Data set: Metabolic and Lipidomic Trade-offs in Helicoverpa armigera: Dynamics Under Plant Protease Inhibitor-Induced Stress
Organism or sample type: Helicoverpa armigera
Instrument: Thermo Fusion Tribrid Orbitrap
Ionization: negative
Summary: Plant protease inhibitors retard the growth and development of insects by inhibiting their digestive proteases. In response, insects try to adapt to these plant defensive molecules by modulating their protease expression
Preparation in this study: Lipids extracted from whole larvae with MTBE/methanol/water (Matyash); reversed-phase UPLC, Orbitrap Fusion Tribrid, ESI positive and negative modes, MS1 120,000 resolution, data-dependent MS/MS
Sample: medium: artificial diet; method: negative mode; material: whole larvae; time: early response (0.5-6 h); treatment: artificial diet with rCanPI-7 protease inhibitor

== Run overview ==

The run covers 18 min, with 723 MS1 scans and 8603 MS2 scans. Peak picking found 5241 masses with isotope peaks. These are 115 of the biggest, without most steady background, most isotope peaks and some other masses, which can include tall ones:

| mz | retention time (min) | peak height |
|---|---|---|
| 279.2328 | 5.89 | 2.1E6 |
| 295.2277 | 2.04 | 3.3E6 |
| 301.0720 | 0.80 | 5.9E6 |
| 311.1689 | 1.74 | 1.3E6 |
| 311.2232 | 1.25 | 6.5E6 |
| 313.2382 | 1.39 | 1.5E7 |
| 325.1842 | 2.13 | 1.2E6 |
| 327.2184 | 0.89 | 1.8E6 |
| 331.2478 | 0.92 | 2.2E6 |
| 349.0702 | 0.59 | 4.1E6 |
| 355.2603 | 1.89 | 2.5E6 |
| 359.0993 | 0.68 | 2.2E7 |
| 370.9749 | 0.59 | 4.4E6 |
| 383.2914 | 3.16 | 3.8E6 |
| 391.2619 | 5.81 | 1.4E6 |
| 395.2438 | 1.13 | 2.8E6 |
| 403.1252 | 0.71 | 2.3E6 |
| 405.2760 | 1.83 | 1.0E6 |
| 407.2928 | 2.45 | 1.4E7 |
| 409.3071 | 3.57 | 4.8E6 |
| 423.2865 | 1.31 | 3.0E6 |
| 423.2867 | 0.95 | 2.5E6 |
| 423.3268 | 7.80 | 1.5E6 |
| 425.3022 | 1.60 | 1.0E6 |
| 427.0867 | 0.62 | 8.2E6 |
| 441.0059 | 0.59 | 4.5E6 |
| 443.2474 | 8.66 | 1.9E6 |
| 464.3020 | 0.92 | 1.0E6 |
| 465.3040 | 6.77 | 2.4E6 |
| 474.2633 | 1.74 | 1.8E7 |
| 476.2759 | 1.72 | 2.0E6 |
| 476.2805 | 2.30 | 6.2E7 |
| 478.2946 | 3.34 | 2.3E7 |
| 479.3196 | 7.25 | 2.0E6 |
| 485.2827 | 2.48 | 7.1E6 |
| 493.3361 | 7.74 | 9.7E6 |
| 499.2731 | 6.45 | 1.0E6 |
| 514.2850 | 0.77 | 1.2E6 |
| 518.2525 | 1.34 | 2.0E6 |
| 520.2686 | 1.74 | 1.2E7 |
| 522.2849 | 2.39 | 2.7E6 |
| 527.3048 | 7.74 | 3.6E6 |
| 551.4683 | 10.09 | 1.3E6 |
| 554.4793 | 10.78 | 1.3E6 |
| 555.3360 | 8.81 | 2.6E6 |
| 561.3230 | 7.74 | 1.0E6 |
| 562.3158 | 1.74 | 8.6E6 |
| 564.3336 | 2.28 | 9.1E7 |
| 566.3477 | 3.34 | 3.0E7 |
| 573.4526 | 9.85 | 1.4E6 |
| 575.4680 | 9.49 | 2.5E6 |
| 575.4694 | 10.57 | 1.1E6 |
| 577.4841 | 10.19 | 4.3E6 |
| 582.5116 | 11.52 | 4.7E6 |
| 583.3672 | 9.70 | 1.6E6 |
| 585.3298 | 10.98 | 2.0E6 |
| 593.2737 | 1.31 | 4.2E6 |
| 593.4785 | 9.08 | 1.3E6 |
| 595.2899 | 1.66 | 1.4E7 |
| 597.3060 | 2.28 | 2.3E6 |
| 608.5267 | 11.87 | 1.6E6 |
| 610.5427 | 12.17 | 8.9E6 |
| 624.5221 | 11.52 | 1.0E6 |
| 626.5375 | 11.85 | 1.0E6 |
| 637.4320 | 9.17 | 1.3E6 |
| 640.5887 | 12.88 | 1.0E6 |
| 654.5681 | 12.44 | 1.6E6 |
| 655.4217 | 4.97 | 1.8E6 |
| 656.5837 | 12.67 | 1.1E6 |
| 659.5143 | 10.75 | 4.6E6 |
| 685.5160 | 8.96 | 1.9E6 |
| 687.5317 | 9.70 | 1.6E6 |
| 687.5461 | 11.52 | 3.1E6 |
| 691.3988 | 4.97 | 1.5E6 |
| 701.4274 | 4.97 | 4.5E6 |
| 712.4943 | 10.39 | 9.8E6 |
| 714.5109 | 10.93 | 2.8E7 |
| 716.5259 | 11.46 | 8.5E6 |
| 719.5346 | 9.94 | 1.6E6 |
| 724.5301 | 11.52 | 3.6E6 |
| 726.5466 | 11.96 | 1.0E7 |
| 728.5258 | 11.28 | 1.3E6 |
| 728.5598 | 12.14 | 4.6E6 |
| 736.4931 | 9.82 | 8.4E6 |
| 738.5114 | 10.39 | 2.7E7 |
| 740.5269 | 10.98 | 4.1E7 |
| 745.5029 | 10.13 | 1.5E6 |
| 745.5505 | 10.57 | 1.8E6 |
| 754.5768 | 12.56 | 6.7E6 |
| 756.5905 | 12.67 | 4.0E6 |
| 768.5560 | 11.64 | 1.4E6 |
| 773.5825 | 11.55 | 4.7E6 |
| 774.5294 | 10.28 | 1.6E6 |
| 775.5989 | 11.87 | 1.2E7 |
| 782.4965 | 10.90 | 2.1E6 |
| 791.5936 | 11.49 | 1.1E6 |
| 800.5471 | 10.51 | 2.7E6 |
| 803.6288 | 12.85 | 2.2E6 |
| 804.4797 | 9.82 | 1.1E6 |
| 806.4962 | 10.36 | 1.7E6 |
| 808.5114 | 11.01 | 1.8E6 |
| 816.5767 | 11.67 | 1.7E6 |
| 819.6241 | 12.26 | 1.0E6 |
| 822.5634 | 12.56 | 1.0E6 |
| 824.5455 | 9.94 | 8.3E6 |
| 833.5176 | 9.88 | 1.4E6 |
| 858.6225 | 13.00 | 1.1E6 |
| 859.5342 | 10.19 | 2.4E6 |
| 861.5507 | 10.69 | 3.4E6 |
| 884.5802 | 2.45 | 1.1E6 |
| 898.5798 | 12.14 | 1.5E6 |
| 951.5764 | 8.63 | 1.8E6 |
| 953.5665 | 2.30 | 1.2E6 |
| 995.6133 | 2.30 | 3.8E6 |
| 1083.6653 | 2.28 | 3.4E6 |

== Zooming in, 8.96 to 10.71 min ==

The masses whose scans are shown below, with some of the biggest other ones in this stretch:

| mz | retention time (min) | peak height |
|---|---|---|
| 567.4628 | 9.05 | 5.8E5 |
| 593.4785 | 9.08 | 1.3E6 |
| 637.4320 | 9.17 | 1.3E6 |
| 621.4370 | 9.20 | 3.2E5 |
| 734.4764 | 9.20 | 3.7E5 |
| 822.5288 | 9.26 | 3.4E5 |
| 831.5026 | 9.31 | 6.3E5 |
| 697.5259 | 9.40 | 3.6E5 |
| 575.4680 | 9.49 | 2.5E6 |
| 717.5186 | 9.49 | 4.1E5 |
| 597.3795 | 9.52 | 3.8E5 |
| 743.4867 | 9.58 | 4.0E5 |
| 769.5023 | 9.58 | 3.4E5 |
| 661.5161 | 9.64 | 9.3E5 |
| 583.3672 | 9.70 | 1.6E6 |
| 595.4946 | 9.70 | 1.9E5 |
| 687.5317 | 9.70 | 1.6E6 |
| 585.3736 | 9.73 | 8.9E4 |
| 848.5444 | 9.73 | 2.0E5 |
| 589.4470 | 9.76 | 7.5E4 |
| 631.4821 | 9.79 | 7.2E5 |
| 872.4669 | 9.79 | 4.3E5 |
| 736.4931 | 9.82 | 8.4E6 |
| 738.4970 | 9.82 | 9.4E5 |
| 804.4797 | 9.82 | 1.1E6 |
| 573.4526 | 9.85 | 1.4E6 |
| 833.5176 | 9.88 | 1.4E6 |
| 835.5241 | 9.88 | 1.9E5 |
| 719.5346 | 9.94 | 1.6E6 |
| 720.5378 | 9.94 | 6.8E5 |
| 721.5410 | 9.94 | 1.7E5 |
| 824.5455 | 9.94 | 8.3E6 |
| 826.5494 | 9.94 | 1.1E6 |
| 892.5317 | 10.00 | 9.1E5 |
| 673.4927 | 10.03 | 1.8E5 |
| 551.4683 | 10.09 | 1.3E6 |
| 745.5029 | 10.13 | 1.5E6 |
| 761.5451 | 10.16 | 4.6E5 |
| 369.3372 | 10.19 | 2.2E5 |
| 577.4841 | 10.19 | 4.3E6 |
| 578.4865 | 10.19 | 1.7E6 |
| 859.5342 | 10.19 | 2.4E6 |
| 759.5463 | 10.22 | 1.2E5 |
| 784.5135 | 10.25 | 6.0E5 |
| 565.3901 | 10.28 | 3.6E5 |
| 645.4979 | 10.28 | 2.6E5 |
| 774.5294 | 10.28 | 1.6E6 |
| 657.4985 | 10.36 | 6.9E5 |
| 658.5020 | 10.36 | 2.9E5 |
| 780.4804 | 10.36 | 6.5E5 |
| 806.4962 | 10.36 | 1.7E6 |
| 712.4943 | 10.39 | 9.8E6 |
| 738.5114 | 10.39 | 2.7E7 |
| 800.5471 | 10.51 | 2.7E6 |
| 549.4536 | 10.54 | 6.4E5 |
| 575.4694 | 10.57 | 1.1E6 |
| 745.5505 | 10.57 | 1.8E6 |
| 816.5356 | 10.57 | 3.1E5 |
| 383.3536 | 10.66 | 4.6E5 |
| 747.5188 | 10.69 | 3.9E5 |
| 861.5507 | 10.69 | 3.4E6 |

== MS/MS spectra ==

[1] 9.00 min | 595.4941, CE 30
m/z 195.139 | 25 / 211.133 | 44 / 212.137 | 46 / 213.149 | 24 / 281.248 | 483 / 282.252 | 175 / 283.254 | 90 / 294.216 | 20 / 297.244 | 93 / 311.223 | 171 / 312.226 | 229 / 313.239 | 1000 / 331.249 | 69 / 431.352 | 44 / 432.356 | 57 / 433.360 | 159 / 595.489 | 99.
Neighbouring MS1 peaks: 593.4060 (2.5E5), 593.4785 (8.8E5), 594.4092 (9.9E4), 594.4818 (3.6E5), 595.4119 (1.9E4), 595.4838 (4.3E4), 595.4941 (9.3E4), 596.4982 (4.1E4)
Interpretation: Best ion formula, uncertain: C36H67O6-. Class: Fatty Acyls.
Peak assignments: 595.489: precursor; 331.249: C18H35O5-; 313.239: C18H33O4-; 311.223: C18H31O4-; 297.244: C18H33O3-; 281.248: C18H33O2-; 211.133: C12H19O3-

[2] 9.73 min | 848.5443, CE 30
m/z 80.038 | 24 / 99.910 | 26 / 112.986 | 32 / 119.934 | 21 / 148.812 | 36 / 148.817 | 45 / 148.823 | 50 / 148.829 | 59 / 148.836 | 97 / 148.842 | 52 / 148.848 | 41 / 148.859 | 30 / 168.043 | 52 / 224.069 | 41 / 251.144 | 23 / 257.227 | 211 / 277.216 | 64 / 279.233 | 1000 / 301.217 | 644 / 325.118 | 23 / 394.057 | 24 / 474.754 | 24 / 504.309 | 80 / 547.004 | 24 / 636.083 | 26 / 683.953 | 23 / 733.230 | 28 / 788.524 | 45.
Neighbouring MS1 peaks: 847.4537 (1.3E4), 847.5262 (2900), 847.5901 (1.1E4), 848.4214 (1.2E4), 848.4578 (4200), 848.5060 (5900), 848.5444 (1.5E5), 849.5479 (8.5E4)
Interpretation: [M+HCOO]- of PC 18:2_20:5, C46H78NO8P (rule-based lipid annotation).
Peak assignments: 788.524: C45H75NO8P- (loss of C2H4O2); 504.309: C25H47NO7P-; 301.217: C20H29O2-; 279.233: C18H31O2-; 277.216: C18H29O2-; 257.227: C19H29-; 224.069: C7H15NO5P-; 168.043: C4H11NO4P-

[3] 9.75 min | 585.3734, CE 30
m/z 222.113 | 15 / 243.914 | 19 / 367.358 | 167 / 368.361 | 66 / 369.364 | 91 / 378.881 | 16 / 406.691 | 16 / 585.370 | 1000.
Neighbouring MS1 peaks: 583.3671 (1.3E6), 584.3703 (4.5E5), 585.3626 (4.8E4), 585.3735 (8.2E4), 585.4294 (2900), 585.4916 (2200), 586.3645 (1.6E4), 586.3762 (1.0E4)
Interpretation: Best ion formula, uncertain: C32H55O7S-. What was isolated is the M+2 isotope of that ion.

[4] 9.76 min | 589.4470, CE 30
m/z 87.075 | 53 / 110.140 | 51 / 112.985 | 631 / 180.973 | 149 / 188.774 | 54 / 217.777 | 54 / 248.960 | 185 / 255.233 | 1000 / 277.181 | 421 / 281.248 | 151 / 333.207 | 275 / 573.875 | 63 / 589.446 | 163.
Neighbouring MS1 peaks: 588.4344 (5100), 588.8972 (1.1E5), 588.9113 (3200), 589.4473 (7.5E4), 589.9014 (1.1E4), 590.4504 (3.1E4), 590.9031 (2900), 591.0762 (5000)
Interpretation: Best ion formula, uncertain: C36H61O6-. This scan alone may not settle the call. The spectrum may be mixed.
Peak assignments: 589.446: precursor; 333.207: C20H29O4-; 281.248: C18H33O2-; 277.181: C17H25O3-; 255.233: C16H31O2-

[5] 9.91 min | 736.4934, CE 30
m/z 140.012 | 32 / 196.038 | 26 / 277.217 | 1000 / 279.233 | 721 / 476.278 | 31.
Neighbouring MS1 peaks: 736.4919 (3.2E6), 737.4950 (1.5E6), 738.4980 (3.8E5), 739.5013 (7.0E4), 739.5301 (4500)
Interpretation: The fragments point to phosphatidylethanolamine: PE 18:2_18:3, C41H72NO8P, [M-H]-.
Peak assignments: 279.233: C18H31O2-; 277.217: C18H29O2-

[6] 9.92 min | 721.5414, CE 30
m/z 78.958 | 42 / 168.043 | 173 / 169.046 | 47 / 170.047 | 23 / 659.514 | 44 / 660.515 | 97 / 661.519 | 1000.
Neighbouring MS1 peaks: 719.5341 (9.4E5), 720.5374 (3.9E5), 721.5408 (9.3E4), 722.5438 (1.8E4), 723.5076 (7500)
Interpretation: Precursor loses C2H4O2 to 661.519. Ranked ion formulas (unconfirmed): C38H79N2O6P2-, score 0.17.

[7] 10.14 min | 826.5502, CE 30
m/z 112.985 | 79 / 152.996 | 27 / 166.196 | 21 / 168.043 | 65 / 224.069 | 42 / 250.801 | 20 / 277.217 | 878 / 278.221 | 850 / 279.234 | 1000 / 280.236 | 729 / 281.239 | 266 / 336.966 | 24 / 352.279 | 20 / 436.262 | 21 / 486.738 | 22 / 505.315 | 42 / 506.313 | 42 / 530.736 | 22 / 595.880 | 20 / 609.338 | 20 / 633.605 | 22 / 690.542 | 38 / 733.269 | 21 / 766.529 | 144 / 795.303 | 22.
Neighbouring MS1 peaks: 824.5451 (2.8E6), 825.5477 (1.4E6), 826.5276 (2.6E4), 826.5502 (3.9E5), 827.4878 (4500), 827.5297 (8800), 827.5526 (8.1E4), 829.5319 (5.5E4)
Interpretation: Ion formula C45H79NO10P-; adduct and structure open. What was isolated is the M+2 isotope of that ion.

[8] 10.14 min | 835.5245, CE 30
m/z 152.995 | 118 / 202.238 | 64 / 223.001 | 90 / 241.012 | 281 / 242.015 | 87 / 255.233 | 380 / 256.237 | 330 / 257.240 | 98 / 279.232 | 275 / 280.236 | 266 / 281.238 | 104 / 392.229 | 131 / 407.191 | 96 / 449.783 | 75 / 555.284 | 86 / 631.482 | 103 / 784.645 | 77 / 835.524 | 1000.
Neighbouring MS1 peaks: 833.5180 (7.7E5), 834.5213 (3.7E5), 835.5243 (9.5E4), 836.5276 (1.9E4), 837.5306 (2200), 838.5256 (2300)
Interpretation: Ion formula C43H78O13P-; adduct and structure open. What was isolated is the M+2 isotope of that ion.

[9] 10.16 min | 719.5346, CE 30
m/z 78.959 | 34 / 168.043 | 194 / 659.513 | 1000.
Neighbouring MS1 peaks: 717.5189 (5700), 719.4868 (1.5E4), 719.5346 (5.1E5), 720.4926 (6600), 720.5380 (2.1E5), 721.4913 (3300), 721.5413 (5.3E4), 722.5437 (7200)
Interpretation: Likely the lipid SM 32:1;O2 (C37H75N2O6P, [M+HCOO]-).
Peak assignments: 659.513: C36H72N2O6P- (loss of C2H4O2); 168.043: C4H11NO4P-

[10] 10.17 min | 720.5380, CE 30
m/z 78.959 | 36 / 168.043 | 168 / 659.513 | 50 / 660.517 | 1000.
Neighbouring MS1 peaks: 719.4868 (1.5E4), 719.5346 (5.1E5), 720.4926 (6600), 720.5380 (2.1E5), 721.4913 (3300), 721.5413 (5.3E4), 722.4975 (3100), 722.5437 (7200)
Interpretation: Ion formula C38H76N2O8P-; adduct and structure open. What was isolated is the M+1 isotope of that ion.

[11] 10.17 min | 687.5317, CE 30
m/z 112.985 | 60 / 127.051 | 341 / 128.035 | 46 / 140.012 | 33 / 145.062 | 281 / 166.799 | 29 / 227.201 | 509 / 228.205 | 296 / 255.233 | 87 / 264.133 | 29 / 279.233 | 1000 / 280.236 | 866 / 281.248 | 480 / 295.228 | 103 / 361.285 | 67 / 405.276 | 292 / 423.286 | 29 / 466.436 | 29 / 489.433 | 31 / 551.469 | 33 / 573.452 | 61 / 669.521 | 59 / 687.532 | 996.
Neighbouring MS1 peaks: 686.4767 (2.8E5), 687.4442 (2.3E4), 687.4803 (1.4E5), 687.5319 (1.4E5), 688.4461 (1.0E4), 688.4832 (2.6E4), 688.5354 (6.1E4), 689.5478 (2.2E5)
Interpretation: Best ion formula, uncertain: C41H71N2O6-. The spectrum may be mixed.
Peak assignments: 687.532: precursor; 669.521: C41H69N2O5- (loss of H2O); 573.452: C36H61O5-; 405.276: C23H37N2O4-; 361.285: C22H37N2O2-; 295.228: C18H31O3-; 281.248: C18H33O2-; 279.233: C18H31O2-; 255.233: C16H31O2-; 227.201: C14H27O2-; 145.062: C5H9N2O3-; 128.035: C5H6NO3-; 127.051: C5H7N2O2-

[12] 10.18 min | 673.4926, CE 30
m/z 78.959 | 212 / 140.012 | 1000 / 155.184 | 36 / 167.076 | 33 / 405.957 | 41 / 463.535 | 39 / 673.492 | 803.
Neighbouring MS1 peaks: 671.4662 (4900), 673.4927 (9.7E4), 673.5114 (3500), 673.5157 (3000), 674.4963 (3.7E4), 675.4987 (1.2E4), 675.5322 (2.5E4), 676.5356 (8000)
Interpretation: Likely the lipid PE-Cer 34:2;O3 (C36H71N2O7P, [M-H]-).
Peak assignments: 673.492: precursor; 140.012: C2H7NO4P-; 78.959: O3P-

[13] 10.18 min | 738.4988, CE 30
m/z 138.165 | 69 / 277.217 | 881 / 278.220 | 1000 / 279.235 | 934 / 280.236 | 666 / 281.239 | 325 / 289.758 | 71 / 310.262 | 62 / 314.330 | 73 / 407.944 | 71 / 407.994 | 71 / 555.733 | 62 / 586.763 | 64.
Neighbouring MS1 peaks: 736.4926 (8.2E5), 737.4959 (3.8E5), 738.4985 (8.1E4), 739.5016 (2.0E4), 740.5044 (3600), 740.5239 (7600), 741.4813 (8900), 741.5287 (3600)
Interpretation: Ion formula C41H71NO8P-; adduct and structure open. What was isolated is the M+2 isotope of that ion.

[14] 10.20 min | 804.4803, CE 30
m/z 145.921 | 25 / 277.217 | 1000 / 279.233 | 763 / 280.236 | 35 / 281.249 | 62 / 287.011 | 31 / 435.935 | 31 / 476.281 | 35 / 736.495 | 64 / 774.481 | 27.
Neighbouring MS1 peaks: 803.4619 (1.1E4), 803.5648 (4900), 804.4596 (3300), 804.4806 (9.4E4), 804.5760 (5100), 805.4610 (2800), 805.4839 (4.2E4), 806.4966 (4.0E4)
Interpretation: This mass peaks at the same time as that of scan 5, and together they fit one molecule, C41H72NO8P, as [M-H]- there and [M-H+HCOONa]- here. Likely the lipid PE 36:5 (C41H72NO8P, [M-H+HCOONa]-). This ion alone may not settle the call.
Peak assignments: 281.249: C18H33O2-; 279.233: C18H31O2-; 277.217: C18H29O2-

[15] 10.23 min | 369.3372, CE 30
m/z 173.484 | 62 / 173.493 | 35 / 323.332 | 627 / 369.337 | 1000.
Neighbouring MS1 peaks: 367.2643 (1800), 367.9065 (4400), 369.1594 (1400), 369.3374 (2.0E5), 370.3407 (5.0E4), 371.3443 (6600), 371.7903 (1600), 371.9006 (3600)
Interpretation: Ion formula C23H45O3-; adduct and structure open. This scan alone may not settle the call.
Peak assignments: 369.337: precursor; 323.332: C22H43O- (loss of CH2O2)

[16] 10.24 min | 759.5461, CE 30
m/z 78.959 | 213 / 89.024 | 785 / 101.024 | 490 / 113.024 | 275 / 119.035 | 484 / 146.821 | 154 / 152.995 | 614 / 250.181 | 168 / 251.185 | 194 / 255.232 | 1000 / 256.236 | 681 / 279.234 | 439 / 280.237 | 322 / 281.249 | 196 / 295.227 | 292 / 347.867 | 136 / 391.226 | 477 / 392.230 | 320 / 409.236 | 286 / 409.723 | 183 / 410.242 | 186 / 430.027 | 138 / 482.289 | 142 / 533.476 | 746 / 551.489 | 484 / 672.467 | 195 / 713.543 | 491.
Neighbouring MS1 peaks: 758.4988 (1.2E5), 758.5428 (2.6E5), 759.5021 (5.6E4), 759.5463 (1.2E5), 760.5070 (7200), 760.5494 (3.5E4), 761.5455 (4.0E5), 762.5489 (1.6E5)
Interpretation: Ion formula C41H76NO11-; adduct and structure open. What was isolated is the M+1 isotope of that ion.

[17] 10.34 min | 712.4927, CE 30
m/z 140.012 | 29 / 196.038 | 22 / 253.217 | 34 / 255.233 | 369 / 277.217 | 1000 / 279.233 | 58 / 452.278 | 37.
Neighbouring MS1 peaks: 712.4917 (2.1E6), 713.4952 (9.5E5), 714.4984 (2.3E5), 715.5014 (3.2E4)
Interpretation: Fragments are those of a phosphatidylethanolamine. Mass fits PE 16:0_18:3, C39H72NO8P, as [M-H]-.
Peak assignments: 279.233: C18H31O2-; 277.217: C18H29O2-; 255.233: C16H31O2-

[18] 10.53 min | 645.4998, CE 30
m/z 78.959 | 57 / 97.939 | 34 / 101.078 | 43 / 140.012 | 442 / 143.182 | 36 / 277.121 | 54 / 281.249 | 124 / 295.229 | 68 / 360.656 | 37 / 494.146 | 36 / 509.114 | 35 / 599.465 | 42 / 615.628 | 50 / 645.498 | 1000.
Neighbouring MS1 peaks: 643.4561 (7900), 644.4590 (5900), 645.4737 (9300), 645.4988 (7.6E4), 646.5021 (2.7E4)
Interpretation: Ion C35H70N2O6P-, likely [M-H]- of C35H71N2O6P; structure open. Class: Organic phosphoric acids and derivatives.
Peak assignments: 645.498: precursor; 295.229: C18H31O3-; 281.249: C18H33O2-; 277.121: C12H22O5P-; 140.012: C2H7NO4P-; 78.959: O3P-

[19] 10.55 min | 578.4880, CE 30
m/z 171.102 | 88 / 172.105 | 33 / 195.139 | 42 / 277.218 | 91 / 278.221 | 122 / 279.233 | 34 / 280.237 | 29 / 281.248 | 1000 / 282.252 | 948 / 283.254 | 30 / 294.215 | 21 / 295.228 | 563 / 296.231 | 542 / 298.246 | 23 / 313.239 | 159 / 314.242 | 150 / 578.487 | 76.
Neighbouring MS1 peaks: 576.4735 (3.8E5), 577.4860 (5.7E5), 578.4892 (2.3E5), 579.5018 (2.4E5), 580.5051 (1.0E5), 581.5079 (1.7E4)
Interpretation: Ion formula C36H65O5-; adduct and structure open. What was isolated is the M+1 isotope of that ion.

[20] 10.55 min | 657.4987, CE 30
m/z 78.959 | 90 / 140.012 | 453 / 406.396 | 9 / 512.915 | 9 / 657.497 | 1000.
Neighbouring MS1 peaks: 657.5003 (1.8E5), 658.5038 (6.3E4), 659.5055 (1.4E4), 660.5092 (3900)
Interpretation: Likely the lipid PE-Cer 34:2;O2 (C36H71N2O6P, [M-H]-).
Peak assignments: 657.497: precursor; 140.012: C2H7NO4P-; 78.959: O3P-

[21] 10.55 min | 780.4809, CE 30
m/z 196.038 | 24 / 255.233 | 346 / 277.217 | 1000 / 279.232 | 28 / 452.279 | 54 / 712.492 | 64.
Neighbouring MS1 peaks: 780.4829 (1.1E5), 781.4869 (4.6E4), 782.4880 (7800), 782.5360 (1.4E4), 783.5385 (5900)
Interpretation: This mass peaks at the same time as that of scan 17, and together they fit one molecule, C39H72NO8P, as [M-H]- there and [M-H+HCOONa]- here. Likely the lipid PE 34:3 (C39H72NO8P, [M-H+HCOONa]-). This ion alone may not settle the call.
Peak assignments: 277.217: C18H29O2-; 255.233: C16H31O2-

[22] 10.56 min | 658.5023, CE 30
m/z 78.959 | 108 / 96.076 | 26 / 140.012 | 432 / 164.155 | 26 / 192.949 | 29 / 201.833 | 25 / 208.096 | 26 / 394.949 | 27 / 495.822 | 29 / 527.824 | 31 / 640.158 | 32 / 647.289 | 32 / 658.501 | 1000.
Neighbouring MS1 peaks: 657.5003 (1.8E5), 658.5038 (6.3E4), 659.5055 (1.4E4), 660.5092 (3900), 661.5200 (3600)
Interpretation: Likely the lipid PE-Cer 34:2;O2 (C36H71N2O6P, [M-H]-). What was isolated is the M+1 isotope of that ion.

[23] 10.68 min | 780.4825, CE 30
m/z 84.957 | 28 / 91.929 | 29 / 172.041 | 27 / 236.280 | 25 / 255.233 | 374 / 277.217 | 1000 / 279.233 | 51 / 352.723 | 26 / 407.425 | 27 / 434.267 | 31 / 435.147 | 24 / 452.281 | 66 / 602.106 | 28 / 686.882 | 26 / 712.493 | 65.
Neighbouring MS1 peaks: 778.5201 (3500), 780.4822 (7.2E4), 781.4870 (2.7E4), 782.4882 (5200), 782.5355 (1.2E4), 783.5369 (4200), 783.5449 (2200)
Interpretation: This mass peaks at the same time as that of scan 17, and together they fit one molecule, C39H72NO8P, as [M-H]- there and [M-H+HCOONa]- here. A weak lead: PE 34:3, C39H72NO8P, [M-H+HCOONa]-. This ion alone may not settle the call.
Peak assignments: 279.233: C18H31O2-; 277.217: C18H29O2-; 255.233: C16H31O2-

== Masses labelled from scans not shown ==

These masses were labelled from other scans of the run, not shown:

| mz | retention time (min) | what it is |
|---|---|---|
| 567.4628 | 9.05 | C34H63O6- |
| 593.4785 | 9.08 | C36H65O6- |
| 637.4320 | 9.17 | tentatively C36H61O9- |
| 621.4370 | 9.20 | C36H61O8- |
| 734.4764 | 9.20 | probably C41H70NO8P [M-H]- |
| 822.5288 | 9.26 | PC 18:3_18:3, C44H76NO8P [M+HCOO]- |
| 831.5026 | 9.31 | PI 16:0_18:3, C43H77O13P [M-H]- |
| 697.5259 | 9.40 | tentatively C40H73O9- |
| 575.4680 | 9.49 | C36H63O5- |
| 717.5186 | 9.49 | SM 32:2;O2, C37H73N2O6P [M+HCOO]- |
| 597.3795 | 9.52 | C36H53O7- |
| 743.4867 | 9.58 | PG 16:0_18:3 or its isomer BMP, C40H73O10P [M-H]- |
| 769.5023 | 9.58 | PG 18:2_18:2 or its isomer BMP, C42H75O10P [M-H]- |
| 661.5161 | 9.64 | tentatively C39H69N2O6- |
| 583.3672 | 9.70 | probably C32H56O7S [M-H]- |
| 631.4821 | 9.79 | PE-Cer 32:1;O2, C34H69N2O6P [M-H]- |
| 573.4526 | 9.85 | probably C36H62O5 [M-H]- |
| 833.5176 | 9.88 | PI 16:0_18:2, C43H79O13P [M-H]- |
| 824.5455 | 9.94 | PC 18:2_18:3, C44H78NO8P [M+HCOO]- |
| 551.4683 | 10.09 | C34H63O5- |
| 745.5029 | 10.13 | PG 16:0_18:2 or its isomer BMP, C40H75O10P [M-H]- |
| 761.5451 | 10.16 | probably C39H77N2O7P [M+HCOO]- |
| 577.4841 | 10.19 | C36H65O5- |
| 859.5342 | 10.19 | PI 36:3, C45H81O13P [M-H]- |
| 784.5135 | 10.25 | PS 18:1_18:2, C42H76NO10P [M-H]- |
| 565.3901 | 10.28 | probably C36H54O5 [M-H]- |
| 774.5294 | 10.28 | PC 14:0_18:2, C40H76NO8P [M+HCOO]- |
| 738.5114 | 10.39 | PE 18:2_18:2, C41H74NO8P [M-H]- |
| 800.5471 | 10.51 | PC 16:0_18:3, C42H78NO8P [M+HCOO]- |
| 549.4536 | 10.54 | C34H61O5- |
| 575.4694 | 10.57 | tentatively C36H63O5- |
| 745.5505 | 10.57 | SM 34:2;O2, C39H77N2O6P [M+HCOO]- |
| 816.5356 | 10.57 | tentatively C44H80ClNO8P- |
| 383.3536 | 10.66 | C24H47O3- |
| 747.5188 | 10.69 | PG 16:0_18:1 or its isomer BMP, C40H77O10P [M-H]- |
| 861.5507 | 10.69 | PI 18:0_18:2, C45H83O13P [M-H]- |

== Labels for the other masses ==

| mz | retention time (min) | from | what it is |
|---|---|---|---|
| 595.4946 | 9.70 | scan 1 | tentatively C36H67O6- |
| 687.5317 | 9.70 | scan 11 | tentatively C41H71N2O6- (the spectrum may be mixed) |
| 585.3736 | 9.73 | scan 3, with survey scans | probably an isotope peak of 583.3672 |
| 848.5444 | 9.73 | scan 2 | PC 18:2_20:5, C46H78NO8P [M+HCOO]- |
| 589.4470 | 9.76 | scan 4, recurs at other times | tentatively C36H61O6- (the spectrum may be mixed) (perhaps background, or a peak's tail) |
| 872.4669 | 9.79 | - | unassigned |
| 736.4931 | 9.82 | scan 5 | PE 18:2_18:3, C41H72NO8P [M-H]- |
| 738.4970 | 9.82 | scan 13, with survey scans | probably an isotope peak of 736.4931 |
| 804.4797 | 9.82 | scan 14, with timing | probably [M-H+HCOONa]- of the molecule that gives 736.4931 (PE 18:2_18:3) |
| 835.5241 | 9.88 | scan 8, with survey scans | probably an isotope peak of 833.5176 |
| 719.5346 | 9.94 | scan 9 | likely SM 32:1;O2, C37H75N2O6P [M+HCOO]- |
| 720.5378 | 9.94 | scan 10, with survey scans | probably an isotope peak of 719.5346 |
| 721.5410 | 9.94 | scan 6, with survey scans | probably an isotope peak of 719.5346 |
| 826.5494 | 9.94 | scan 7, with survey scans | probably an isotope peak of 824.5455 |
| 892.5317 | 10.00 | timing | probably [M+HCOO+HCOONa]- of the molecule that gives 824.5455 (PC 18:2_18:3) |
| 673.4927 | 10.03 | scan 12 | likely PE-Cer 34:2;O3, C36H71N2O7P [M-H]- |
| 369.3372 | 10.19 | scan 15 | probably C23H45O3- |
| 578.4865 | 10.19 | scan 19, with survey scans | probably an isotope peak of 577.4841 |
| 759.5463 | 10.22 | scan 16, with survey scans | probably an isotope peak of 758.5426 |
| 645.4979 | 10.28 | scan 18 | probably C35H71N2O6P [M-H]- |
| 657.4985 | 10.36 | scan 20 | likely PE-Cer 34:2;O2, C36H71N2O6P [M-H]- |
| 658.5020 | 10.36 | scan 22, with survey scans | probably an isotope peak of 657.4985 |
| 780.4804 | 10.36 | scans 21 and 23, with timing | probably [M-H+HCOONa]- of the molecule that gives 712.4943 (PE 16:0_18:3) |
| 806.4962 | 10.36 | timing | probably [M-H+HCOONa]- of the molecule that gives 738.5114 (PE 18:2_18:2) |
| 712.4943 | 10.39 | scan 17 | PE 16:0_18:3, C39H72NO8P [M-H]- |

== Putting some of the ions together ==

- At 9.82 min, 2 masses probably come from one molecule, PE 18:2_18:3 (C41H72NO8P): 736.4931 [M-H]- and 804.4797 [M-H+HCOONa]-.
- At 9.94 min, 2 masses probably come from one molecule, PC 18:2_18:3 (C44H78NO8P): 824.5455 [M+HCOO]- and 892.5317 [M+HCOO+HCOONa]-.
- At 10.39 min, 2 masses probably come from one molecule, PE 16:0_18:3 (C39H72NO8P): 712.4943 [M-H]- and 780.4804 [M-H+HCOONa]-.
- At 10.39 min, 2 masses probably come from one molecule, PE 18:2_18:2 (C41H74NO8P): 738.5114 [M-H]- and 806.4962 [M-H+HCOONa]-.